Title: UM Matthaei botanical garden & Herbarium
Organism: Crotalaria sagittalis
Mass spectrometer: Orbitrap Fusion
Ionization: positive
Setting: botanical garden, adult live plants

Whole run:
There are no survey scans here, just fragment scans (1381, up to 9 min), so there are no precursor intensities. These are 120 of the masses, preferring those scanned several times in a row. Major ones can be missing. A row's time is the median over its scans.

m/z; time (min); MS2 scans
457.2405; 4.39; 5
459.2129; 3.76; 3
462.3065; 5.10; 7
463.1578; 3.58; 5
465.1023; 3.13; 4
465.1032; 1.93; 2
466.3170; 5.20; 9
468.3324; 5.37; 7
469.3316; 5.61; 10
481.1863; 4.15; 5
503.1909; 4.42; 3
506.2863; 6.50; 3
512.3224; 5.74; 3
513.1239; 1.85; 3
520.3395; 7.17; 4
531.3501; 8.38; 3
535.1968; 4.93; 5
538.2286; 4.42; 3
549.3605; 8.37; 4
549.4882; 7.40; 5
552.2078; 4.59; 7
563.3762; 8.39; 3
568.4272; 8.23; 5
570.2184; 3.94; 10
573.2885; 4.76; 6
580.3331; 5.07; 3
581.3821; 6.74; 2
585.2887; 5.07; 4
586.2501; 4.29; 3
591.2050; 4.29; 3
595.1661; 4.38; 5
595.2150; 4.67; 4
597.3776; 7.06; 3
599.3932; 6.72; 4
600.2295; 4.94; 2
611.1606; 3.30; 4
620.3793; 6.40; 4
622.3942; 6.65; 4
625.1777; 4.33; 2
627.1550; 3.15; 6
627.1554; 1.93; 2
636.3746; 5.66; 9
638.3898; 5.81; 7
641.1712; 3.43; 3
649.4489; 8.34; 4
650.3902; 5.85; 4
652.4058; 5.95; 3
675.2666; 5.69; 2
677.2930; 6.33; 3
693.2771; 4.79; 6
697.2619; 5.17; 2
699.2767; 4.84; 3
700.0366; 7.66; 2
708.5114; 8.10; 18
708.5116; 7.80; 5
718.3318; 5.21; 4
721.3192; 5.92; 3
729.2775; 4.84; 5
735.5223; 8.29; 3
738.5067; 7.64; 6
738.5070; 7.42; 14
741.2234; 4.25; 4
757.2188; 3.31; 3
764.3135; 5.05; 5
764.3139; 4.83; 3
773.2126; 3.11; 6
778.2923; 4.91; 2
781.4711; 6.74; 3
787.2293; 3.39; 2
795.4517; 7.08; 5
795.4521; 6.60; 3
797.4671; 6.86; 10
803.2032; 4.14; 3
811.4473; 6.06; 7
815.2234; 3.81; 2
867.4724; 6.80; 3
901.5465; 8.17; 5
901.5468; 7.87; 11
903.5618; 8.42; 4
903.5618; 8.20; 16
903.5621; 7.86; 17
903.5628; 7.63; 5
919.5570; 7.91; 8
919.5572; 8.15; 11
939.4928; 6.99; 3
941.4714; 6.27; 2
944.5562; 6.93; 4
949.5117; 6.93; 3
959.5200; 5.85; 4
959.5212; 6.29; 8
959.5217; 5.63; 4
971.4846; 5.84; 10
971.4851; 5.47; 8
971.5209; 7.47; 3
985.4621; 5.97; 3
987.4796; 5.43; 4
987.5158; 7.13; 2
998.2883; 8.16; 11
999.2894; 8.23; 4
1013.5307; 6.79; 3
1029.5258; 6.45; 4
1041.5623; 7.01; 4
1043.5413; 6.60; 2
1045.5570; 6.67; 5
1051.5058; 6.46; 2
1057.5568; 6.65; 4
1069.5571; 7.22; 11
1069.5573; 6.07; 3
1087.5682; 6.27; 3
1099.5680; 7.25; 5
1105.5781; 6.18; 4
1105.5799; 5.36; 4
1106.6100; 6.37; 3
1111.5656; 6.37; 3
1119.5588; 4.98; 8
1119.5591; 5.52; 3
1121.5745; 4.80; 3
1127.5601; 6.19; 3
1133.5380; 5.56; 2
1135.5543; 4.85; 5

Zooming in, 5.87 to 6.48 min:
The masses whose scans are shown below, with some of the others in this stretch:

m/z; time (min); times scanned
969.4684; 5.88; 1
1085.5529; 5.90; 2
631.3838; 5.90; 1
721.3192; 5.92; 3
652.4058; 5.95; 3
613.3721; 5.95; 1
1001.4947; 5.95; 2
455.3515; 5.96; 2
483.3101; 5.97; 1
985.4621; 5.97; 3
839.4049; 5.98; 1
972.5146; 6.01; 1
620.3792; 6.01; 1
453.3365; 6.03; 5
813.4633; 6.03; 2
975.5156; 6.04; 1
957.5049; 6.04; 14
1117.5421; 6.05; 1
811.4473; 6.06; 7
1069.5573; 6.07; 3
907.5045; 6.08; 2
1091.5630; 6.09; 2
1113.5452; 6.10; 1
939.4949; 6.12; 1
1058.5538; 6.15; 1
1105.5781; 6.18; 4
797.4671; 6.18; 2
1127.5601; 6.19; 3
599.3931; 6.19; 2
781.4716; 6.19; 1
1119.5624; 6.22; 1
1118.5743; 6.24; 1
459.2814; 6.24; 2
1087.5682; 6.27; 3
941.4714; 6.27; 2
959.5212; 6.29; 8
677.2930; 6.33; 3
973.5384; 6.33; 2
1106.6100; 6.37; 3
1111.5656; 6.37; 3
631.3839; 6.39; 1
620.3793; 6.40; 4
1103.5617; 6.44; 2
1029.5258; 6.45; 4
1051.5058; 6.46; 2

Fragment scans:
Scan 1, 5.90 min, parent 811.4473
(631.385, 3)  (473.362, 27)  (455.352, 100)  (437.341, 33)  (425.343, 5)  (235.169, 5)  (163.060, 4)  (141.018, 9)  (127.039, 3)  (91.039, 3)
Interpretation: C42H67O15+; most likely C42H66O15 as [M+H]+. No structure assigned. Confidence 0.91.
Peaks: 473.362 C30H49O4+; 455.352 C30H47O3+; 437.341 C30H45O2+; 425.343 C29H45O2+; 235.169 C15H23O2+; 141.018 C6H5O4+
Possible structures for C42H66O15 [M+H]+ (probability): 0.10 Azukisaponin III, CC1(C(=O)O)CCC2(C)CCC3(C)C(=CCC4C5(C)CCC(OC6OC(C(=O)O)C(O)C(O)C6OC6OC(CO)C(O)C(O)C6O)C(C)(CO)C5CCC43C)C2C1; 0.90 something else

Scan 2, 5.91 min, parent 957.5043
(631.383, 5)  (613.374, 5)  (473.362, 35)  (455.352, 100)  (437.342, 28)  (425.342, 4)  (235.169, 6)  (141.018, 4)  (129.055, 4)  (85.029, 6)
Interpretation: C48H77O19+; most likely C48H76O19 as [M+H]+. No structure assigned. Confidence 0.93.
Peaks: 631.383 C36H55O9+; 613.374 C36H53O8+; 473.362 C30H49O4+; 455.352 C30H47O3+; 437.342 C30H45O2+; 235.169 C15H23O2+; 141.018 C6H5O4+; 85.029 C4H5O2+
Possible structures for C48H76O19 [M+H]+ (probability): 0.07 CC1OC(OC2C(OC3C(OC4CCC5(C)C(CCC6(C)C5CC=C5C7CC(C)(C)CC(O)C7(C)CC(=O)C56C)C4(C)CO)OC(C(=O)O)C(O)C3O)OC(CO)C(O)C2O)C(O)C(O)C1O; 0.04 CC1OC(OC2C(OC3C(OC4CCC5(C)C(CCC6(C)C5C(=O)C=C5C7CC(C)(C)CC(O)C7(C)CCC56C)C4(C)CO)OC(C(=O)O)C(O)C3O)OC(CO)C(O)C2O)C(O)C(O)C1O; 0.89 something else

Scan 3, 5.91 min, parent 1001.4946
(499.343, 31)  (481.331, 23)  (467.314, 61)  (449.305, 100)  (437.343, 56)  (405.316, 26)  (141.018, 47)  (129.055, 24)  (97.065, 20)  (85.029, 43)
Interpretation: The ion is C49H77O21+. Confidence 0.97.
Peaks: 499.343 C31H47O5+; 481.331 C31H45O4+; 467.314 C30H43O4+; 449.305 C30H41O3+; 437.343 C30H45O2+; 405.316 C29H41O+; 141.018 C6H5O4+; 129.055 C6H9O3+; 97.065 C6H9O+; 85.029 C4H5O2+

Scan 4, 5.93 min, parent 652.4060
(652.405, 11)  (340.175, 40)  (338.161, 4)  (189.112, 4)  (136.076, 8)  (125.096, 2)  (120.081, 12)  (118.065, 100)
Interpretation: By mass alone: 136.076 C8H10NO+, 120.081 C8H10N+, 118.065 C8H8N+. Ranked ion formulas (unconfirmed): C35H58NO10+ 0.71. Top candidate: [M+NH4]+ of C35H54O10.

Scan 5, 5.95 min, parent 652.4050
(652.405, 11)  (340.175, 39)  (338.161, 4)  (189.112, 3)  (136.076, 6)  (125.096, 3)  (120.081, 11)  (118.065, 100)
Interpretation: Ranked ion formulas (unconfirmed): C35H58NO10+ 0.77. Top candidate: [M+NH4]+ of C35H54O10. Assuming C35H58NO10+: peaks explained: 340.175 C17H26NO6+, 338.161 C17H24NO6+.

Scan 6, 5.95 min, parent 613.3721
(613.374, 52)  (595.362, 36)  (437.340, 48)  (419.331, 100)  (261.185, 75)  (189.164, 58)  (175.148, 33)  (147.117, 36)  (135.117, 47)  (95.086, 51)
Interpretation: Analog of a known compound (CC(=O)OCC1(C)C(OC(C)=O)CCC2(C)CC3CCC4C(=CC(=O)C5C(C)(C)C(OC(C)=O)CCC45C)CC3(C)CC21); mass difference +13.9793, +O -H2. So [M+H]+ of C36H52O8. Reads as CH2 oxidized to a carbonyl. Treat the relationship as a lead only.
Peaks: 613.374 C36H53O8+ (precursor); 595.362 C36H51O7+ (loss of H2O); 437.340 C30H45O2+ (loss of C6H8O6); 419.331 C30H43O+ (loss of C6H10O7); 261.185 C17H25O2+; 189.164 C14H21+; 175.148 C13H19+; 147.117 C11H15+; 135.117 C10H15+; 95.086 C7H11+

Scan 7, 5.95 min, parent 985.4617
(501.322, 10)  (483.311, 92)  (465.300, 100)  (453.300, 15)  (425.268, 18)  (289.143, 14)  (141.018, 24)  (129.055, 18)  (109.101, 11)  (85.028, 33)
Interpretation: C48H73O21+; most likely C48H72O21 as [M+H]+. No structure assigned. Confidence 0.97. Likely class: Prenol lipids.
Peaks: 501.322 C30H45O6+; 483.311 C30H43O5+; 465.300 C30H41O4+; 453.300 C29H41O4+; 425.268 C27H37O4+; 289.143 C17H21O4+; 141.018 C6H5O4+; 129.055 C6H9O3+; 109.101 C8H13+; 85.028 C4H5O2+

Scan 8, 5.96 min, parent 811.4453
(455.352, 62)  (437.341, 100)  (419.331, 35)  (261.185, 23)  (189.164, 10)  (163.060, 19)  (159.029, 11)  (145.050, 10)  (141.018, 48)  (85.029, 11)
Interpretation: C42H67O15+; most likely C42H66O15 as [M+H]+. No structure assigned. Confidence 0.81.
Peaks: 455.352 C30H47O3+; 437.341 C30H45O2+; 419.331 C30H43O+; 261.185 C17H25O2+; 189.164 C14H21+; 163.060 C6H11O5+; 159.029 C6H7O5+; 145.050 C6H9O4+; 141.018 C6H5O4+; 85.029 C4H5O2+
Possible structures for C42H66O15 [M+H]+ (probability): 0.12 Azukisaponin III, CC1(C(=O)O)CCC2(C)CCC3(C)C(=CCC4C5(C)CCC(OC6OC(C(=O)O)C(O)C(O)C6OC6OC(CO)C(O)C(O)C6O)C(C)(CO)C5CCC43C)C2C1; 0.88 something else

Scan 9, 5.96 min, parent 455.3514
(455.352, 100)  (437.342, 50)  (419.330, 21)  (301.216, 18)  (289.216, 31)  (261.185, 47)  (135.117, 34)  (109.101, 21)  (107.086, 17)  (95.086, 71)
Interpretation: The ion is C30H47O3+. Confidence 1.00. Likely class: Prenol lipids. May be an in-source fragment.
Peaks: 455.352 C30H47O3+ (precursor); 437.342 C30H45O2+ (loss of H2O); 419.330 C30H43O+ (loss of 2 H2O); 301.216 C20H29O2+ (loss of C10H18O); 289.216 C19H29O2+ (loss of C11H18O); 261.185 C17H25O2+ (loss of C13H22O); 135.117 C10H15+; 109.101 C8H13+; 107.086 C8H11+; 95.086 C7H11+

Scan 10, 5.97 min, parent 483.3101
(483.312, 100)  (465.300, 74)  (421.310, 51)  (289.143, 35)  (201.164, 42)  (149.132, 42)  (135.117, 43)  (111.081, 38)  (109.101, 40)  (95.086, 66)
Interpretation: The ion is C30H43O5+. Confidence 0.99.
Peaks: 483.312 C30H43O5+ (precursor); 465.300 C30H41O4+ (loss of H2O); 421.310 C29H41O2+ (loss of CH2O3); 289.143 C17H21O4+ (loss of C13H22O); 201.164 C15H21+; 135.117 C10H15+; 111.081 C7H11O+; 109.101 C8H13+; 95.086 C7H11+

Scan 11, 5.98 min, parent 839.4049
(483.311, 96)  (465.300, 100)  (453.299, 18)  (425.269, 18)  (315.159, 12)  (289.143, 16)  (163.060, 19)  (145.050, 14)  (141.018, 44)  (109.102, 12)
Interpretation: Ion formula probably C42H63O17+. Confidence 0.82.
Peaks: 483.311 C30H43O5+; 465.300 C30H41O4+; 453.299 C29H41O4+; 425.269 C27H37O4+; 315.159 C19H23O4+; 289.143 C17H21O4+; 163.060 C6H11O5+; 145.050 C6H9O4+; 141.018 C6H5O4+; 109.102 C8H13+
Possible structures for C42H62O17 [M+H]+ (probability): 0.15 CC1(C(=O)O)CC(=O)C=C2CCC3(C)C(=C2C1)C(O)CC1C2(C)CCC(OC4OC(C(=O)O)C(O)C(O)C4OC4OC(CO)C(O)C(O)C4O)C(C)(CO)C2CCC13C; 0.85 something else

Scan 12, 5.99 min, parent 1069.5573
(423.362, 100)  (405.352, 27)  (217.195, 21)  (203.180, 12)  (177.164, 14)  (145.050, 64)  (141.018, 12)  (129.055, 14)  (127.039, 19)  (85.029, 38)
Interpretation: [M+H]+ of C54H84O21; probably Soyasaponin bg, CC1=C(O)C(=O)CC(OC2CC(C)(C)CC3C4=CCC5C6(C)CCC(OC7OC(C(=O)O)C(O)C(O)C7OC7OC(CO)C(O)C(O)C7OC7OC(C)C(O)C(O)C7O)C(C)(CO)C6CCC5(C)C4(C)CCC23C)O1 or a near isomer. Confidence 0.85.
Peaks: 423.362 C30H47O+; 405.352 C30H45+; 217.195 C16H25+; 203.180 C15H23+; 177.164 C13H21+; 145.050 C6H9O4+; 141.018 C6H5O4+; 129.055 C6H9O3+; 127.039 C6H7O3+; 85.029 C4H5O2+
Possible structures (probability): 0.20 Soyasaponin bg, CC1=C(O)C(=O)CC(OC2CC(C)(C)CC3C4=CCC5C6(C)CCC(OC7OC(C(=O)O)C(O)C(O)C7OC7OC(CO)C(O)C(O)C7OC7OC(C)C(O)C(O)C7O)C(C)(CO)C6CCC5(C)C4(C)CCC23C)O1 as [M+H]+; 0.03 Primulic acid, CC1OC(OC2C(OC3CCC4(C)C(CCC5(C)C4CC=C4C6CC(C)(C)CCC6(CO)C(O)CC45C)C3(C)C)OC(C(=O)O)C(OC3OC(COC4OC(CO)C(O)C(O)C4O)C(O)C(O)C3O)C2O)C(O)C(O)C1O as [M+H-2H2O]+; 0.77 something else

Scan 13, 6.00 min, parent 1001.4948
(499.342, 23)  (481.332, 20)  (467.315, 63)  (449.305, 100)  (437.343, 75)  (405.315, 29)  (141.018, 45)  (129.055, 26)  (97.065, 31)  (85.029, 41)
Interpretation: The ion is C49H77O21+. Confidence 0.97.
Peaks: 499.342 C31H47O5+; 481.332 C31H45O4+; 467.315 C30H43O4+; 449.305 C30H41O3+; 437.343 C30H45O2+; 405.315 C29H41O+; 141.018 C6H5O4+; 129.055 C6H9O3+; 97.065 C6H9O+; 85.029 C4H5O2+

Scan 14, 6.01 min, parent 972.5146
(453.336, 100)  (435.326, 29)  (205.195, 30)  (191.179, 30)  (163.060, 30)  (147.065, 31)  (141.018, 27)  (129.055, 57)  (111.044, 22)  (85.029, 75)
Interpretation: C48H78NO19+; most likely C48H74O19 as [M+NH4]+. No structure assigned. A better scan would help confirm this. Confidence 0.89.
Peaks: 453.336 C30H45O3+; 435.326 C30H43O2+; 205.195 C15H25+; 191.179 C14H23+; 163.060 C6H11O5+; 147.065 C6H11O4+; 141.018 C6H5O4+; 129.055 C6H9O3+; 111.044 C6H7O2+; 85.029 C4H5O2+
Possible structures for C48H74O19 [M+NH4]+ (probability): 0.05 CC1OC(OC2C(OC3C(OC4CCC5(C)C(CCC6(C)C5CC=C5C7CC8(C)CC(OC8=O)C7(C)CCC56C)C4(C)CO)OC(C(=O)O)C(O)C3O)OC(CO)C(O)C2O)C(O)C(O)C1O; 0.04 CC1OC(OC2C(OC3C(OC4CCC5(C)C(CCC6(C)C5CC=C5C7CC(C)(C(=O)O)CC(=O)C7(C)CCC56C)C4(C)C)OC(C(=O)O)C(O)C3O)OC(CO)C(O)C2O)C(O)C(O)C1O; 0.03 Dumortierinoside A, CC1OC(OC2C(OC3C(OC4CCC5(C)C(CCC6(C)C5CC=C5C7CC(C)(C)CC(O)C78CC(OC8=O)C56C)C4(C)C)OC(C(=O)O)C(O)C3O)OC(CO)C(O)C2O)C(O)C(O)C1O; 0.88 something else

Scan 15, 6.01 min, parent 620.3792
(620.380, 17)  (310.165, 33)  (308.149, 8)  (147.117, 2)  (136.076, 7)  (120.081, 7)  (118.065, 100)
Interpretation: Ranked ion formulas (unconfirmed): C34H54NO9+ 0.76. Top candidate: [M+NH4]+ of C34H50O9. Assuming C34H54NO9+: fragments: 310.165 C16H24NO5+, 308.149 C16H22NO5+.

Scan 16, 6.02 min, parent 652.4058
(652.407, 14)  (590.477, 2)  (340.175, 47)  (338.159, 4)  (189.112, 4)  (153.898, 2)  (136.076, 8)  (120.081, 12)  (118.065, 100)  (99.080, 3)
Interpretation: Ranked ion formulas (unconfirmed): C35H58NO10+ 0.74. Top candidate: [M+NH4]+ of C35H54O10. Assuming C35H58NO10+: fragment formulas: 340.175 C17H26NO6+, 338.159 C17H24NO6+, 189.112 C9H17O4+.

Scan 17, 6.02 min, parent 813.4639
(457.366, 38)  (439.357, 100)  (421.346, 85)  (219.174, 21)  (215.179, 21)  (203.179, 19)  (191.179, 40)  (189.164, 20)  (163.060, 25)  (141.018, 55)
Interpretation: [M+H]+ of C42H68O15; a weak lead is Kudzusaponin SA1, CC1(C)CC2C3=CCC4C5(C)CCC(OC6OC(C(=O)O)C(O)C(O)C6OC6OC(CO)C(O)C(O)C6O)C(C)(CO)C5CCC4(C)C3(C)CCC2(C)C(O)C1O or something close to it. Confidence 0.52.
Peaks: 457.366 C30H49O3+; 439.357 C30H47O2+; 421.346 C30H45O+; 219.174 C15H23O+; 215.179 C16H23+; 203.179 C15H23+; 191.179 C14H23+; 189.164 C14H21+; 163.060 C6H11O5+; 141.018 C6H5O4+
Possible structures for C42H68O15 [M+H]+ (probability): 0.16 Kudzusaponin SA1, CC1(C)CC2C3=CCC4C5(C)CCC(OC6OC(C(=O)O)C(O)C(O)C6OC6OC(CO)C(O)C(O)C6O)C(C)(CO)C5CCC4(C)C3(C)CCC2(C)C(O)C1O; 0.84 something else

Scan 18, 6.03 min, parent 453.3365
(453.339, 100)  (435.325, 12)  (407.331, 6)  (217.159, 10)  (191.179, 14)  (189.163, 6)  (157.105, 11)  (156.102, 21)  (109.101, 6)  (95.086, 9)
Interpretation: The ion is C30H45O3+. May be an in-source fragment. Confidence 0.99.
Peaks: 453.339 C30H45O3+ (precursor); 435.325 C30H43O2+ (loss of H2O); 407.331 C29H43O+ (loss of CH2O2); 217.159 C15H21O+; 191.179 C14H23+; 189.163 C14H21+; 109.101 C8H13+; 95.086 C7H11+

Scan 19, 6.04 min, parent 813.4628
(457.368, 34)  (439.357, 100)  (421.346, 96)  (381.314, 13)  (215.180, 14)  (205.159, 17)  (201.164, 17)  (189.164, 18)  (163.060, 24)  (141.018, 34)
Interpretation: [M+H]+ of C42H68O15; a weak lead is Kudzusaponin SA1, CC1(C)CC2C3=CCC4C5(C)CCC(OC6OC(C(=O)O)C(O)C(O)C6OC6OC(CO)C(O)C(O)C6O)C(C)(CO)C5CCC4(C)C3(C)CCC2(C)C(O)C1O or something close to it. Confidence 0.52.
Peaks: 457.368 C30H49O3+; 439.357 C30H47O2+; 421.346 C30H45O+; 381.314 C27H41O+; 215.180 C16H23+; 205.159 C14H21O+; 201.164 C15H21+; 189.164 C14H21+; 163.060 C6H11O5+; 141.018 C6H5O4+
Possible structures for C42H68O15 [M+H]+ (probability): 0.16 Kudzusaponin SA1, CC1(C)CC2C3=CCC4C5(C)CCC(OC6OC(C(=O)O)C(O)C(O)C6OC6OC(CO)C(O)C(O)C6O)C(C)(CO)C5CCC4(C)C3(C)CCC2(C)C(O)C1O; 0.84 something else

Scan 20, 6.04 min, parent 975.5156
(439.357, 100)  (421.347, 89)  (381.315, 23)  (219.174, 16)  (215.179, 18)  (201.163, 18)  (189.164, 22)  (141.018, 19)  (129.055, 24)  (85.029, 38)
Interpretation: C48H79O20+; most likely C48H78O20 as [M+H]+. No structure assigned. Confidence 0.98.
Peaks: 439.357 C30H47O2+; 421.347 C30H45O+; 381.315 C27H41O+; 219.174 C15H23O+; 215.179 C16H23+; 201.163 C15H21+; 189.164 C14H21+; 141.018 C6H5O4+; 129.055 C6H9O3+; 85.029 C4H5O2+

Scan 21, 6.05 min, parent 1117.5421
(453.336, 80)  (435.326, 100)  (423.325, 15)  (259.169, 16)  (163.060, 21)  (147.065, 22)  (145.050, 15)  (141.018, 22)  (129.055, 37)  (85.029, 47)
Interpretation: [M+H]+ of C54H84O24; a weak lead is CC1OC(OC2C(OC3C(OC4CCC5(C)C(CCC6(C)C5CC=C5C7CC8(C)CC(OC8=O)C7(C)CCC56C)C4(C)CO)OC(C(=O)O)C(O)C3O)OC(CO)C(O)C2OC2OC(CO)C(O)C(O)C2O)C(O)C(O)C1O or something close to it. Confidence 0.51.
Peaks: 453.336 C30H45O3+; 435.326 C30H43O2+; 423.325 C29H43O2+; 259.169 C17H23O2+; 163.060 C6H11O5+; 147.065 C6H11O4+; 145.050 C6H9O4+; 141.018 C6H5O4+; 129.055 C6H9O3+; 85.029 C4H5O2+

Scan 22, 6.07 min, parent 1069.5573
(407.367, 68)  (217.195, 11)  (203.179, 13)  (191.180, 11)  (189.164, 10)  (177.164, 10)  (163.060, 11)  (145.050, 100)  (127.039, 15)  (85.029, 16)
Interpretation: [M+H]+ of C54H84O21; a weak lead is Soyasaponin bg, CC1=C(O)C(=O)CC(OC2CC(C)(C)CC3C4=CCC5C6(C)CCC(OC7OC(C(=O)O)C(O)C(O)C7OC7OC(CO)C(O)C(O)C7OC7OC(C)C(O)C(O)C7O)C(C)(CO)C6CCC5(C)C4(C)CCC23C)O1 or something close to it. Confidence 0.51.
Peaks: 407.367 C30H47+; 217.195 C16H25+; 203.179 C15H23+; 191.180 C14H23+; 189.164 C14H21+; 177.164 C13H21+; 163.060 C6H11O5+; 145.050 C6H9O4+; 127.039 C6H7O3+; 85.029 C4H5O2+

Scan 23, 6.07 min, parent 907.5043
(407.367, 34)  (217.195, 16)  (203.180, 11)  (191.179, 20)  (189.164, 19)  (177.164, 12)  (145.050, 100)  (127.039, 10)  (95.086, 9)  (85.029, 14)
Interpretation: Ion formula probably C48H75O16+. Another ion of the same compound would help confirm this. Confidence 0.85.
Peaks: 407.367 C30H47+; 217.195 C16H25+; 203.180 C15H23+; 191.179 C14H23+; 189.164 C14H21+; 177.164 C13H21+; 145.050 C6H9O4+; 127.039 C6H7O3+; 95.086 C7H11+; 85.029 C4H5O2+

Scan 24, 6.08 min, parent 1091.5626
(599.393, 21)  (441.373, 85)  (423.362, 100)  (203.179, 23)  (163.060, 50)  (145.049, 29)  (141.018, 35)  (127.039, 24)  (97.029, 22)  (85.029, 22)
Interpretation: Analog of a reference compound (CC1(C)CCC2(COC3OC(CO)C(O)C(O)C3O)C(O)CC3(C)C(=CCC4C5(C)CCC(OC6OC(COC7OC(COC8OCC(O)C(O)C8O)C(O)C(O)C7O)C(O)C(O)C6O)C(C)(C)C5CCC43C)C2C1); mass difference +13.9793, +O -H2. Ion C53H87O23+, neutral C53H86O23. The link is tentative.
Peaks: 441.373 C30H49O2+; 423.362 C30H47O+; 203.179 C15H23+; 163.060 C6H11O5+; 145.049 C6H9O4+; 141.018 C6H5O4+; 127.039 C6H7O3+; 97.029 C5H5O2+; 85.029 C4H5O2+

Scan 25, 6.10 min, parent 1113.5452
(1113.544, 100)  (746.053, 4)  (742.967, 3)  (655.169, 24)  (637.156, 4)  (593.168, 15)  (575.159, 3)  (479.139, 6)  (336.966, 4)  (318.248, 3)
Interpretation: Ion formula probably C53H86NaO23+. Confidence 0.73. Likely class: Prenol lipids.
Peaks: 1113.544 C53H86NaO23+ (precursor); 655.169 C23H36NaO20+; 637.156 C23H34NaO19+
Possible structures for C53H86O23 [M+Na]+ (probability): 0.18 Araliasaponin III, CC1(C)CCC2(C(=O)OC3OC(CO)C(O)C(O)C3O)C(O)CC3(C)C(=CCC4C5(C)CCC(OC6OCC(O)C(OC7OC(CO)C(O)C(OC8OC(CO)C(O)C(O)C8O)C7O)C6O)C(C)(C)C5CCC43C)C2C1; 0.06 CC1(C)CCC2(C(=O)OC3OC(CO)C(O)C(O)C3O)CCC3(C)C(=CCC4C5(C)CCC(OC6OC(CO)C(O)C(OC7OC(CO)C(OC8OCC(O)C(O)C8O)C(O)C7O)C6O)C(C)(CO)C5CCC43C)C2C1; 0.06 CC1(C)CCC2(C(=O)OC3OC(COC4OCC(O)C(O)C4O)C(O)C(O)C3OC3OC(CO)C(O)C(O)C3O)CCC3(C)C(=CCC4C5(C)CCC(OC6OC(CO)C(O)C(O)C6O)C(C)(CO)C5CCC43C)C2C1; 0.04 CC1(C)CCC2(C(=O)OC3OC(CO)C(O)C(O)C3O)CCC3(C)C(=CCC4C5(C)CCC(OC6OCC(O)C(OC7OC(CO)C(O)C(O)C7O)C6OC6OC(CO)C(O)C(O)C6O)C(C)(C)C5CCC43C)C2C1O; 0.04 CC1(C)CCC2(C(=O)OC3OC(CO)C(O)C(O)C3O)CCC3(CO)C(=CCC4C5(C)CCC(OC6OCC(O)C(OC7OC(CO)C(O)C(O)C7O)C6OC6OC(CO)C(O)C(O)C6O)C(C)(C)C5CCC43C)C2C1; 0.62 something else

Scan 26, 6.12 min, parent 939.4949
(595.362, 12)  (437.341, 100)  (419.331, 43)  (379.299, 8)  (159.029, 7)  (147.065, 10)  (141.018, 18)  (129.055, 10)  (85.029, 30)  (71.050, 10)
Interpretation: The ion is C48H75O18+. Confidence 0.98.
Peaks: 595.362 C36H51O7+; 437.341 C30H45O2+; 419.331 C30H43O+; 379.299 C27H39O+; 159.029 C6H7O5+; 147.065 C6H11O4+; 141.018 C6H5O4+; 129.055 C6H9O3+; 85.029 C4H5O2+; 71.050 C4H7O+

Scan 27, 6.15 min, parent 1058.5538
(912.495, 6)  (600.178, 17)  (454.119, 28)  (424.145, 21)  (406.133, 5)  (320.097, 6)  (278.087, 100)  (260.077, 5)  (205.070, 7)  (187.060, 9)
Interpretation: C52H84NO21+; most likely C52H83NO21 as [M+H]+. No structure assigned. Confidence 0.79. Likely class: Prenol lipids.
Peaks: 912.495 C46H74NO17+ (loss of C6H10O4); 600.178 C22H34NO18+; 454.119 C16H24NO14+; 424.145 C16H26NO12+; 406.133 C16H24NO11+; 320.097 C12H18NO9+; 278.087 C10H16NO8+; 260.077 C10H14NO7+; 205.070 C8H13O6+; 187.060 C8H11O5+

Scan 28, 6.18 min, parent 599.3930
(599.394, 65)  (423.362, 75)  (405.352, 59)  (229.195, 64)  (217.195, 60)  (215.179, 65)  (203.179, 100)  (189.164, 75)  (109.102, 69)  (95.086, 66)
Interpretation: The ion is C36H55O7+. Confidence 1.00.
Peaks: 599.394 C36H55O7+ (precursor); 423.362 C30H47O+ (loss of C6H8O6); 405.352 C30H45+ (loss of C6H10O7); 229.195 C17H25+; 217.195 C16H25+; 215.179 C16H23+; 203.179 C15H23+; 189.164 C14H21+; 109.102 C8H13+; 95.086 C7H11+

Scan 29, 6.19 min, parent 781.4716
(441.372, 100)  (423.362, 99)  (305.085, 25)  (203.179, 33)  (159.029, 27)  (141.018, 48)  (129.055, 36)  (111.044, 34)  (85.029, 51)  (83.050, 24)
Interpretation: C42H69O13+; most likely C42H68O13 as [M+H]+. No structure assigned. Confidence 0.98. Likely class: Prenol lipids.
Peaks: 441.372 C30H49O2+; 423.362 C30H47O+; 203.179 C15H23+; 159.029 C6H7O5+; 141.018 C6H5O4+; 129.055 C6H9O3+; 111.044 C6H7O2+; 85.029 C4H5O2+; 83.050 C5H7O+

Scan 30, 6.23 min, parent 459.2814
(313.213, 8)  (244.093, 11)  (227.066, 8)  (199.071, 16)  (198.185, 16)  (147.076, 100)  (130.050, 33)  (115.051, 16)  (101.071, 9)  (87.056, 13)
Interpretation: C21H39N4O7+; most likely C21H38N4O7 as [M+H]+. No structure assigned. Confidence 1.00. Likely class: Carboxylic acids and derivatives.
Peaks: 313.213 C16H29N2O4+ (loss of C5H10N2O3); 244.093 C9H14N3O5+; 227.066 C9H11N2O5+; 199.071 C8H11N2O4+; 198.185 C12H24NO+; 147.076 C5H11N2O3+; 130.050 C5H8NO3+; 115.051 C4H7N2O2+; 101.071 C4H9N2O+; 87.056 C3H7N2O+
Possible structures for C21H38N4O7 [M+H]+ (probability): 0.14 CCCCCCCCCC(O)CC(=O)NC(CC(N)=O)C(=O)NC(CCC(N)=O)C(=O)O (in silico); 0.04 CCCCCCCCCC(O)CC(=O)NC(CCC(N)=O)C(=O)NC(CC(N)=O)C(=O)O (in silico); 0.82 something else

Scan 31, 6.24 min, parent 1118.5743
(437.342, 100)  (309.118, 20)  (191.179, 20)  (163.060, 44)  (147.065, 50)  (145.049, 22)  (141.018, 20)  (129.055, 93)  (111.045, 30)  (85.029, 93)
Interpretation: C54H88NO23+; most likely C54H84O23 as [M+NH4]+. No structure assigned. Confidence 0.99.
Peaks: 437.342 C30H45O2+; 309.118 C12H21O9+; 191.179 C14H23+; 163.060 C6H11O5+; 147.065 C6H11O4+; 145.049 C6H9O4+; 141.018 C6H5O4+; 129.055 C6H9O3+; 111.045 C6H7O2+; 85.029 C4H5O2+

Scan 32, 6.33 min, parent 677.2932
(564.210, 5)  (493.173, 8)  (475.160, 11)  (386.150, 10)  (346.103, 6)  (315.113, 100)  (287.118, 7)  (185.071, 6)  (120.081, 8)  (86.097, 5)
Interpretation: By mass alone: 120.081 C8H10N+, 86.097 C5H12N+.

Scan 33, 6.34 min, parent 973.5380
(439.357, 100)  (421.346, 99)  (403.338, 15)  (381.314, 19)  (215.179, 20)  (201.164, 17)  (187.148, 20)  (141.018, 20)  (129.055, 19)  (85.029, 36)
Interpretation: C49H81O19+; most likely C49H80O19 as [M+H]+. No structure assigned. Confidence 0.99.
Peaks: 439.357 C30H47O2+; 421.346 C30H45O+; 403.338 C30H43+; 381.314 C27H41O+; 215.179 C16H23+; 201.164 C15H21+; 187.148 C14H19+; 141.018 C6H5O4+; 129.055 C6H9O3+; 85.029 C4H5O2+

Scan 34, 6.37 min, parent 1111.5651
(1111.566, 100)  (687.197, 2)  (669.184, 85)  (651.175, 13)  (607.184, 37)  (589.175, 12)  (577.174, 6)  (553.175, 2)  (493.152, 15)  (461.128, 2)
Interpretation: C54H88NaO22+; most likely C54H88O22 as [M+Na]+. No structure assigned. Confidence 0.99.
Possible structures for C54H88O22 [M+Na]+ (probability): 0.07 CC1OC(OC2C(OC3C(OC4CCC5(C)C(CCC6(C)C5CC=C5C7CC(C)(C)CC(O)C7(C)CCC56C)C4(C)C)OC(C(=O)O)C(O)C3O)OC(CO)C(O)C2OC2OC(CO)C(O)C(O)C2O)C(O)C(O)C1O; 0.03 CC1OC(OC2C(OC3C(OC4C(OC5CCC6(C)C(CCC7(C)C6CC=C6C8CC(C)(C)CC(O)C8(C)CCC67C)C5(C)C)OC(C(=O)O)C(O)C4O)OC(CO)C(O)C3O)OC(CO)C(O)C2O)C(O)C(O)C1O (in silico); 0.90 something else

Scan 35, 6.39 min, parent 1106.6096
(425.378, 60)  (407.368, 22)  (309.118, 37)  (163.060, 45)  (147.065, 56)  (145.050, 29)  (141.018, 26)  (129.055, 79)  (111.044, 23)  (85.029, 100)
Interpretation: Appears at about the same time as scan 34, and together they fit one molecule, C54H88O22, as [M+Na]+ there and [M+NH4]+ here. [M+NH4]+ of C54H88O22; a weak lead is CC1OC(OC2C(OC3C(OC4CCC5(C)C(CCC6(C)C5CC=C5C7CC(C)(C)CC(O)C7(C)CCC56C)C4(C)C)OC(C(=O)O)C(O)C3O)OC(CO)C(O)C2OC2OC(CO)C(O)C(O)C2O)C(O)C(O)C1O or something close to it. Confidence 0.52. Likely class: Prenol lipids.
Peaks: 425.378 C30H49O+; 407.368 C30H47+; 309.118 C12H21O9+; 163.060 C6H11O5+; 147.065 C6H11O4+; 145.050 C6H9O4+; 141.018 C6H5O4+; 129.055 C6H9O3+; 111.044 C6H7O2+; 85.029 C4H5O2+

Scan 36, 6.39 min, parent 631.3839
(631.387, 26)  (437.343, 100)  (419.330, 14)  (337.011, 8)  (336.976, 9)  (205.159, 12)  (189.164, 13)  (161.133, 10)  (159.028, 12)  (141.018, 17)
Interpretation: The ion is C36H55O9+. Confidence 0.98.
Peaks: 631.387 C36H55O9+ (precursor); 437.343 C30H45O2+ (loss of C6H10O7); 419.330 C30H43O+; 205.159 C14H21O+; 189.164 C14H21+; 161.133 C12H17+; 159.028 C6H7O5+; 141.018 C6H5O4+

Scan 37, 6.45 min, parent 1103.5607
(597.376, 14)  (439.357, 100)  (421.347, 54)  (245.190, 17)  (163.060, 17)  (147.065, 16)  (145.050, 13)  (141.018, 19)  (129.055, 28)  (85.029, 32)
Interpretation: C54H87O23+; most likely C54H86O23 as [M+H]+. No structure assigned. Confidence 0.89.
Peaks: 439.357 C30H47O2+; 421.347 C30H45O+; 245.190 C17H25O+; 163.060 C6H11O5+; 147.065 C6H11O4+; 145.050 C6H9O4+; 141.018 C6H5O4+; 129.055 C6H9O3+; 85.029 C4H5O2+

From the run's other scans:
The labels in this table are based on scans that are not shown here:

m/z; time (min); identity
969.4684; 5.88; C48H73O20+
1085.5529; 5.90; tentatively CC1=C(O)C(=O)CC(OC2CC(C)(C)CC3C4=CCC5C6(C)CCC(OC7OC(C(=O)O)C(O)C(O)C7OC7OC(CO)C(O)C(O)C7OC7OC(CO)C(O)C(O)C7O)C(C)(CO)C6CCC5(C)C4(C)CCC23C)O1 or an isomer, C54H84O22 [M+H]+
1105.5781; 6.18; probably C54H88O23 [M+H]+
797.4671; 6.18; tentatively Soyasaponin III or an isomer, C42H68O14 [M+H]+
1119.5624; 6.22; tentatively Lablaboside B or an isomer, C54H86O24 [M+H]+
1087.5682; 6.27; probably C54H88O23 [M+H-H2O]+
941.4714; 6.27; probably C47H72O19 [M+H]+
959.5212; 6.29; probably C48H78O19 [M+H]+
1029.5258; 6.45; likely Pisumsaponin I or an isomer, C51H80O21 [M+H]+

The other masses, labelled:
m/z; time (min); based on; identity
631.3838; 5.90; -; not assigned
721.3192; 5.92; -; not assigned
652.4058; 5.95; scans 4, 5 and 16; not assigned
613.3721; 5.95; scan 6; probably C36H52O8 [M+H]+
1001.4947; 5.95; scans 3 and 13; C49H77O21+
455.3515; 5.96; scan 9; C30H47O3+
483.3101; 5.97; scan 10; C30H43O5+
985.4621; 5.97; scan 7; probably C48H72O21 [M+H]+
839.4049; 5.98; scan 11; tentatively C42H63O17+
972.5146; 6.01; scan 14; probably C48H74O19 [M+NH4]+
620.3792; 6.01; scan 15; not assigned
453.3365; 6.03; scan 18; C30H45O3+
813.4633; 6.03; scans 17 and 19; tentatively Kudzusaponin SA1 or an isomer, C42H68O15 [M+H]+
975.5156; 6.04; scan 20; probably C48H78O20 [M+H]+
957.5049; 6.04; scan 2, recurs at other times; probably C48H76O19 [M+H]+ (perhaps background, or a peak's tail)
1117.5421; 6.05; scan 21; tentatively CC1OC(OC2C(OC3C(OC4CCC5(C)C(CCC6(C)C5CC=C5C7CC8(C)CC(OC8=O)C7(C)CCC56C)C4(C)CO)OC(C(=O)O)C(O)C3O)OC(CO)C(O)C2OC2OC(CO)C(O)C(O)C2O)C(O)C(O)C1O or an isomer, C54H84O24 [M+H]+
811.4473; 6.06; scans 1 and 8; probably C42H66O15 [M+H]+
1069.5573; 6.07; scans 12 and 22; likely Soyasaponin bg or an isomer, C54H84O21 [M+H]+
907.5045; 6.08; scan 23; tentatively C48H75O16+
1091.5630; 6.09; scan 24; C53H87O23+
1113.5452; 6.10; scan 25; tentatively C53H86NaO23+
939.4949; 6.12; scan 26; C48H75O18+
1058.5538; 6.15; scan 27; probably C52H83NO21 [M+H]+
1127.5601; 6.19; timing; probably [M+Na]+ of the molecule that gives 1105.5781 (C54H88O23)
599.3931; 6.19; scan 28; C36H55O7+
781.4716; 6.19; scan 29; probably C42H68O13 [M+H]+
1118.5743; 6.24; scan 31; probably C54H84O23 [M+NH4]+
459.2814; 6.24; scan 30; probably C21H38N4O7 [M+H]+
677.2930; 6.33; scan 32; not assigned
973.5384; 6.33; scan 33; probably C49H80O19 [M+H]+
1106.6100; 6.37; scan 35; tentatively CC1OC(OC2C(OC3C(OC4CCC5(C)C(CCC6(C)C5CC=C5C7CC(C)(C)CC(O)C7(C)CCC56C)C4(C)C)OC(C(=O)O)C(O)C3O)OC(CO)C(O)C2OC2OC(CO)C(O)C(O)C2O)C(O)C(O)C1O or an isomer, C54H88O22 [M+NH4]+
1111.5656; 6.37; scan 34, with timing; probably [M+Na]+ of the molecule that gives 1106.6100 (C54H88O22)
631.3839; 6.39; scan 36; C36H55O9+
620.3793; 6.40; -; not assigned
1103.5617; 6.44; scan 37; probably C54H86O23 [M+H]+
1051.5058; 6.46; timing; probably [M+Na]+ of the molecule that gives 1029.5258 (likely Pisumsaponin I or an isomer)

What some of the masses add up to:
- At 6.18 min, 2 masses probably come from one molecule, C54H88O23: 1105.5781 [M+H]+ and 1127.5601 [M+Na]+.
- At 6.37 min, 2 masses probably come from one molecule, tentatively CC1OC(OC2C(OC3C(OC4CCC5(C)C(CCC6(C)C5CC=C5C7CC(C)(C)CC(O)C7(C)CCC56C)C4(C)C)OC(C(=O)O)C(O)C3O)OC(CO)C(O)C2OC2OC(CO)C(O)C(O)C2O)C(O)C(O)C1O or an isomer (C54H88O22): 1106.6100 [M+NH4]+ and 1111.5656 [M+Na]+.
- At 6.45 min, 2 masses probably come from one molecule, likely Pisumsaponin I or an isomer (C51H80O21): 1029.5258 [M+H]+ and 1051.5058 [M+Na]+.